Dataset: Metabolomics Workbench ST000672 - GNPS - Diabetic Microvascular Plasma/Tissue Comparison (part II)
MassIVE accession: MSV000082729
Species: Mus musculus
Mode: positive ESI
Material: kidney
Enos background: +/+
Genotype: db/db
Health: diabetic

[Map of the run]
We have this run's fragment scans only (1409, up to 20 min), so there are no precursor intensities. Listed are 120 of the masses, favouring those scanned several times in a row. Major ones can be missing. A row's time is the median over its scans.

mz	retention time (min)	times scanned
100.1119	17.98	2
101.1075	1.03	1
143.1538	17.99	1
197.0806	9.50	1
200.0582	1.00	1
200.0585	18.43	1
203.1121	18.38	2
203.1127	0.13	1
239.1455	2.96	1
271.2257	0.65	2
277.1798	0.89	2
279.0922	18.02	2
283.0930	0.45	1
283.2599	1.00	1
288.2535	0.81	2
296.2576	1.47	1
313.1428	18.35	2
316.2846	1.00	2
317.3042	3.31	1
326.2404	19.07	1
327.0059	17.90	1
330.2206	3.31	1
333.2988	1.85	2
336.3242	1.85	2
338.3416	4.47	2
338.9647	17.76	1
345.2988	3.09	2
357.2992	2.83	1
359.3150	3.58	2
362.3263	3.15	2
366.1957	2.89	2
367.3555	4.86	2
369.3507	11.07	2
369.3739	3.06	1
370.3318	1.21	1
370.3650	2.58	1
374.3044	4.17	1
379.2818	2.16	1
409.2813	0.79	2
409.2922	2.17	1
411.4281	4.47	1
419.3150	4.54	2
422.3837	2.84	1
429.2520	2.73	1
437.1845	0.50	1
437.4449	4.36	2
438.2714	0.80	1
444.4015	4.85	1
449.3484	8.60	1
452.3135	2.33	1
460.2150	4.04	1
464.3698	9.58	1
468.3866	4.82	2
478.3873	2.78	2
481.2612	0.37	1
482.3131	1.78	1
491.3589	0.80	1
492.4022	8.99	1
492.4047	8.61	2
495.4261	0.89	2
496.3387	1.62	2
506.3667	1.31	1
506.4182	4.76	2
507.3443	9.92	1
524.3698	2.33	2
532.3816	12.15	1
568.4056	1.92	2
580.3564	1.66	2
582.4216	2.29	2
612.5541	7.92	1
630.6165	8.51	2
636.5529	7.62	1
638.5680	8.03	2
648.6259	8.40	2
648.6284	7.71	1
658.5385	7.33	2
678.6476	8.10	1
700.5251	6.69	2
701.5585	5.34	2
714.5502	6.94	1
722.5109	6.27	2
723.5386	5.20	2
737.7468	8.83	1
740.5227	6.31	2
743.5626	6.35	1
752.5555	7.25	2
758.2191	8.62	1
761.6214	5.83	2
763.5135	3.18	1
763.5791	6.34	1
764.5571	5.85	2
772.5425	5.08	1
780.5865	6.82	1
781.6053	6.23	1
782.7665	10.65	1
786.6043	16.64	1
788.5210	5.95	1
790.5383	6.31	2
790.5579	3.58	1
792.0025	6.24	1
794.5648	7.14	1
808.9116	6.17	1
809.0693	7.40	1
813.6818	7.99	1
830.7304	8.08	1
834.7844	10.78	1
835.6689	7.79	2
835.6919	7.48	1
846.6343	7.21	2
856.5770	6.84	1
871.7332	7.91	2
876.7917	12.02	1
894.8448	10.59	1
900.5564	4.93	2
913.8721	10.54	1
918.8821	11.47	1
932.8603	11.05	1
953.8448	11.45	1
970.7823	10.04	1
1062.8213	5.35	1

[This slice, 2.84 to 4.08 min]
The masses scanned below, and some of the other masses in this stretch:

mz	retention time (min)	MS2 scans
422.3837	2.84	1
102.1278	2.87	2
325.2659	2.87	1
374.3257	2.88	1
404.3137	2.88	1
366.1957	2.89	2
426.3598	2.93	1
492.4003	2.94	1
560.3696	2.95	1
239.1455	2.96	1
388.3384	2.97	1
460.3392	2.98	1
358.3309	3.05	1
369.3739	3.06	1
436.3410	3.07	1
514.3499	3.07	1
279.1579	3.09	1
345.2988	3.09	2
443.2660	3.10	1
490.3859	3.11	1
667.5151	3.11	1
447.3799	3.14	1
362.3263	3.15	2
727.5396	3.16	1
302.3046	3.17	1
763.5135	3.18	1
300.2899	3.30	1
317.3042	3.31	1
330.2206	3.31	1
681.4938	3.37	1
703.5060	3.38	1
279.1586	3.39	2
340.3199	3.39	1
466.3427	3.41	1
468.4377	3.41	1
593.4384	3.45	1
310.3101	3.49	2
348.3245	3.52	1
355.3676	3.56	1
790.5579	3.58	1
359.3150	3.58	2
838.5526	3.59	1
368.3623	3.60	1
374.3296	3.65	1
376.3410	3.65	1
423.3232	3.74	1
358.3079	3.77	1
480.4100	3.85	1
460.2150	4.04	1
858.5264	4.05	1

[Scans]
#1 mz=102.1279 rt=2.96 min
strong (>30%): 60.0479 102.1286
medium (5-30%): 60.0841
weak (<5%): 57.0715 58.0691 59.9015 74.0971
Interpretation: Ion formula probably C6H16N+.

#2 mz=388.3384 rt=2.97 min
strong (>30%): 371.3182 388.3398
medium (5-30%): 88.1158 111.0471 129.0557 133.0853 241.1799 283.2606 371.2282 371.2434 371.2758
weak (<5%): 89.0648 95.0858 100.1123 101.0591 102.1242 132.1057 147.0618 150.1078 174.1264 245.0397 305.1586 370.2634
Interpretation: Ion formula probably C22H46NO4+. This scan alone may not settle the call.

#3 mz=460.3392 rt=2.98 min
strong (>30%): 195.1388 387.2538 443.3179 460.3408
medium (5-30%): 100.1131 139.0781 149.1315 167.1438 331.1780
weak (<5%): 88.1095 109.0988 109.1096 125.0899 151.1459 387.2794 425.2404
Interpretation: Ion formula C28H46NO4+; adduct and structure open. Estimated probability 0.99.
Annotated peaks:
149.1315 C11H17+
167.1438 C11H19O+
195.1388 C12H19O2+
387.2538 C24H35O4+ (C4H11N lost)
443.3179 C28H43O4+ (NH3 lost)
460.3408 C28H46NO4+ precursor

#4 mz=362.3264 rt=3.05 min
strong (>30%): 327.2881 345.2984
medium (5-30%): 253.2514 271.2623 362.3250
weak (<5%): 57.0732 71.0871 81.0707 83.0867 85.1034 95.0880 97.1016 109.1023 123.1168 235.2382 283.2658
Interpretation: Probably MG 17:0, C20H40O4, as [M+NH4]+. Estimated probability 0.83.
Annotated peaks:
253.2514 C17H33O+
271.2623 C17H35O2+ (C3H9NO2 lost)
327.2881 C20H39O3+ (H2O + NH3 lost)
345.2984 C20H41O4+ (NH3 lost)
362.3250 C20H44NO4+ precursor

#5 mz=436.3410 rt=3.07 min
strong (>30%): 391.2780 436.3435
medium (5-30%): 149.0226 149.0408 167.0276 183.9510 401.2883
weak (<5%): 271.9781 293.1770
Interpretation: Ion formula C26H46NO4+; adduct and structure open. This scan alone may not settle the call.

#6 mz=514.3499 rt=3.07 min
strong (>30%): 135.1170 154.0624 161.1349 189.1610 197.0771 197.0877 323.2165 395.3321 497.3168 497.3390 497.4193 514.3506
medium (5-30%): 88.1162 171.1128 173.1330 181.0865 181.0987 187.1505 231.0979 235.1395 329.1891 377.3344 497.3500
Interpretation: Small ions: 173.1330 C13H17+, 135.1170 C10H15+. Formula: undetermined. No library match.

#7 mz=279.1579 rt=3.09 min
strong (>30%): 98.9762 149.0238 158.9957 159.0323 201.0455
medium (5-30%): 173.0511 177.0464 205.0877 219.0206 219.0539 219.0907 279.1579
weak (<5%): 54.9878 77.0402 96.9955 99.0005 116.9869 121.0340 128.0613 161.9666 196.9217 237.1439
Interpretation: Probably not a sample metabolite as such: calcium adduct ion, CaC10H27N2O4+. Estimated probability 0.73.

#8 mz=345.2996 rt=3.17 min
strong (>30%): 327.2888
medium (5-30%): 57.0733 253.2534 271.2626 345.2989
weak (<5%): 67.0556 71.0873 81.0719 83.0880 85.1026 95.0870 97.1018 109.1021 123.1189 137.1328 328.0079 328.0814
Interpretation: Appears at about the same time as scan 4, and the two masses fit one molecule, C20H40O4, as [M+NH4]+ there and [M+H]+ here. A weak lead: MG 17:0, C20H40O4, [M+H]+. Estimated probability 0.62.
Annotated peaks:
253.2534 C17H33O+ (C3H8O3 lost)
271.2626 C17H35O2+ (C3H6O2 lost)
327.2888 C20H39O3+ (H2O lost)
345.2989 C20H41O4+ precursor

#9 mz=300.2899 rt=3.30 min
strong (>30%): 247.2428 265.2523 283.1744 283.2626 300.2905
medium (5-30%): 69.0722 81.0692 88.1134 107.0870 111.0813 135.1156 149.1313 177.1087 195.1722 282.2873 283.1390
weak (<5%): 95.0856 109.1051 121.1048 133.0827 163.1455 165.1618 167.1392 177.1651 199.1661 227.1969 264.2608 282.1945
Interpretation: Ion formula probably C18H38NO2+. This scan alone may not settle the call. Estimated probability 0.82.
Annotated peaks:
81.0692 C6H9+
95.0856 C7H11+
111.0813 C7H11O+
247.2428 C18H31+ (2 H2O + NH3 lost)
265.2523 C18H33O+ (H2O + NH3 lost)
283.2626 C18H35O2+ (NH3 lost)
300.2905 C18H38NO2+ precursor

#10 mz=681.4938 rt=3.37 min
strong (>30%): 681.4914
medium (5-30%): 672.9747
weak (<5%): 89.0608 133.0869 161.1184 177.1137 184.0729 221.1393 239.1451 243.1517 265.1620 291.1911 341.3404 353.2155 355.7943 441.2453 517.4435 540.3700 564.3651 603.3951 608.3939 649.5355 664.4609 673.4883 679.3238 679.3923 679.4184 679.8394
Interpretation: Small ions: 133.0869 C6H13O3+, 89.0608 C4H9O2+. Formula: undetermined. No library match.

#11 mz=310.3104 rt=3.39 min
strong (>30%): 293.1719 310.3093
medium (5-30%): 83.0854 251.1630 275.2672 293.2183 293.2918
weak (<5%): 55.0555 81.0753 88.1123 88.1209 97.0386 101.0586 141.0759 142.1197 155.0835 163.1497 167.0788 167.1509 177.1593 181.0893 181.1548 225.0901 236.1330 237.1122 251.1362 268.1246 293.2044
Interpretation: Ion formula probably C20H40NO+. This scan alone may not settle the call.

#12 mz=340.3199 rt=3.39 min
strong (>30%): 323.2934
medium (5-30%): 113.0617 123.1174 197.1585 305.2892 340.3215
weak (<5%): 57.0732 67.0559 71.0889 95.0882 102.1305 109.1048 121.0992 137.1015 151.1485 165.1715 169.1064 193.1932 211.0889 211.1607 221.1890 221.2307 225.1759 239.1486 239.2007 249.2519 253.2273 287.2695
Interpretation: Ion formula C21H42NO2+; adduct and structure open. This scan alone may not settle the call. Estimated probability 0.95.
Annotated peaks:
123.1174 C9H15+
323.2934 C21H39O2+ (NH3 lost)
340.3215 C21H42NO2+ precursor

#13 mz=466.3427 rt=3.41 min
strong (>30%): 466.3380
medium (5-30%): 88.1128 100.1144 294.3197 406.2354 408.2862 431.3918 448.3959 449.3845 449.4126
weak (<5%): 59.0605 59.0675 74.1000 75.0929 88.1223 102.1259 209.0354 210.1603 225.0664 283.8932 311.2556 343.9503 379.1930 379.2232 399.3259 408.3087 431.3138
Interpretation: Small ions: 88.1128 C5H14N+, 59.0605 C2H7N2+. Formula: undetermined. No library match.

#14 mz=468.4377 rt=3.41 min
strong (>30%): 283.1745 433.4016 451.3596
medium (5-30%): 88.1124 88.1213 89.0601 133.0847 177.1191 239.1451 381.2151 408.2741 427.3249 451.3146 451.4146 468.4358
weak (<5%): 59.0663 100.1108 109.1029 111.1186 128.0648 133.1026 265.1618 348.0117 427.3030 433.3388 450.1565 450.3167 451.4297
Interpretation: Neutral losses: NH3 to 451.4146, H2O + NH3 to 433.4016. Small ions: 89.0601 C4H9O2+, 88.1124 C5H14N+. Formula: undetermined. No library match.

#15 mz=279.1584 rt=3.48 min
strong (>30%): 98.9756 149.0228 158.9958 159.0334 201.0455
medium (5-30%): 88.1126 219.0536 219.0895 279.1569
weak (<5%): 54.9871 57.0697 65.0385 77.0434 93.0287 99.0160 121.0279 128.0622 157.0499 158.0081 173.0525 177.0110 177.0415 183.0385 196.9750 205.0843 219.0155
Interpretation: Probably not a sample metabolite as such: calcium adduct ion, CaC10H27N2O4+. Estimated probability 0.73.

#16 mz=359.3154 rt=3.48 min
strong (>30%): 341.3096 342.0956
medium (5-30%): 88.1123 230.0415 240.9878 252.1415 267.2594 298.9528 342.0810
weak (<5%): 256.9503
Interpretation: Ion formula probably C21H43O4+. This scan alone may not settle the call.

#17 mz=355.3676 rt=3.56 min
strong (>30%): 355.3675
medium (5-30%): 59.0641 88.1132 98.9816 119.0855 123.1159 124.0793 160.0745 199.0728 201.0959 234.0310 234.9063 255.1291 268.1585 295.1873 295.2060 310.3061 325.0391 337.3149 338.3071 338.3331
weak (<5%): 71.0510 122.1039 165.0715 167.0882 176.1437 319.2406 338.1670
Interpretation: Small ions: 119.0855 C9H11+. Formula: undetermined. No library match.

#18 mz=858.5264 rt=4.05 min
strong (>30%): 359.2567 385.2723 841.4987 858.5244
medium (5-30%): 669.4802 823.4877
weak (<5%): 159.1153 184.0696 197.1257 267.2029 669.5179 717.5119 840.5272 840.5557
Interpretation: Ion formula probably C48H77NO10P+.
Annotated peaks:
359.2567 C23H35O3+
823.4877 C48H72O9P+ (H2O + NH3 lost)
841.4987 C48H74O10P+ (NH3 lost)
858.5244 C48H77NO10P+ precursor

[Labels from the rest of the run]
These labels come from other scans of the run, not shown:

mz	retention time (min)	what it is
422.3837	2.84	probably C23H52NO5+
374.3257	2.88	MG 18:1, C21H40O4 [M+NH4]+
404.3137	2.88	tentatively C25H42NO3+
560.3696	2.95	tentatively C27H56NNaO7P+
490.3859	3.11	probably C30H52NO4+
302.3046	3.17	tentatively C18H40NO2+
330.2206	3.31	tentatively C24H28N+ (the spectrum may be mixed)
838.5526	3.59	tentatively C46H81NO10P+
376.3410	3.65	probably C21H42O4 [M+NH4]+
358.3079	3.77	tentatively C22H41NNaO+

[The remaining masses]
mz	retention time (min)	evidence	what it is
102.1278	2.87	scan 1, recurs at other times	tentatively C6H16N+ (perhaps background, or a peak's tail)
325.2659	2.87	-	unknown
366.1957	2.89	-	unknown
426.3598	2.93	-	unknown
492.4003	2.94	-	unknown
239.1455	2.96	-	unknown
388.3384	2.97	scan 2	tentatively C22H46NO4+
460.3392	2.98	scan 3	C28H46NO4+
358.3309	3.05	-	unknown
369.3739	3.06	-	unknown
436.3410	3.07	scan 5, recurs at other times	probably C26H46NO4+ (perhaps background, or a peak's tail)
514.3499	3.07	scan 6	unknown
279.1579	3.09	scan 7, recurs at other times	probably a calcium adduct ion (perhaps background, or a peak's tail)
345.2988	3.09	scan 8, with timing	probably [M+H]+ of the molecule that gives 362.3263 (likely MG 17:0)
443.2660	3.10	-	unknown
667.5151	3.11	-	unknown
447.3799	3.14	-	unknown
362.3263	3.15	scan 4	likely MG 17:0, C20H40O4 [M+NH4]+
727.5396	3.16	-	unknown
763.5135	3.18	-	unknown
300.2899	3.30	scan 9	tentatively C18H38NO2+
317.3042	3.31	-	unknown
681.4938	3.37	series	probably a PEG-type polymer or detergent, one of a series with steps of C2H4O
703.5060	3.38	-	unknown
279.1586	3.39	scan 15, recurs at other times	probably a calcium adduct ion (perhaps background, or a peak's tail)
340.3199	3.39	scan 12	probably C21H42NO2+
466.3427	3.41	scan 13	unknown
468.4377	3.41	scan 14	unknown
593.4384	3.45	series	probably a PEG-type polymer or detergent, one of a series with steps of C2H4O
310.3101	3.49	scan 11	tentatively C20H40NO+
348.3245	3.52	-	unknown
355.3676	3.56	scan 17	unknown
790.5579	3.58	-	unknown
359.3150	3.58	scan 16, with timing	probably [M+H]+ of the molecule that gives 376.3410 (C21H42O4)
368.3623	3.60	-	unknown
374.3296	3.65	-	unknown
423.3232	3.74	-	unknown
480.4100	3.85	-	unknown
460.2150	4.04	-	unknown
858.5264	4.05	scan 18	tentatively C48H77NO10P+

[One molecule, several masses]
- At 3.15 min, 2 masses probably come from one molecule, likely MG 17:0 (C20H40O4): 362.3263 [M+NH4]+ and 345.2988 [M+H]+.
- At 3.65 min, 2 masses probably come from one molecule, C21H42O4: 376.3410 [M+NH4]+ and 359.3150 [M+H]+.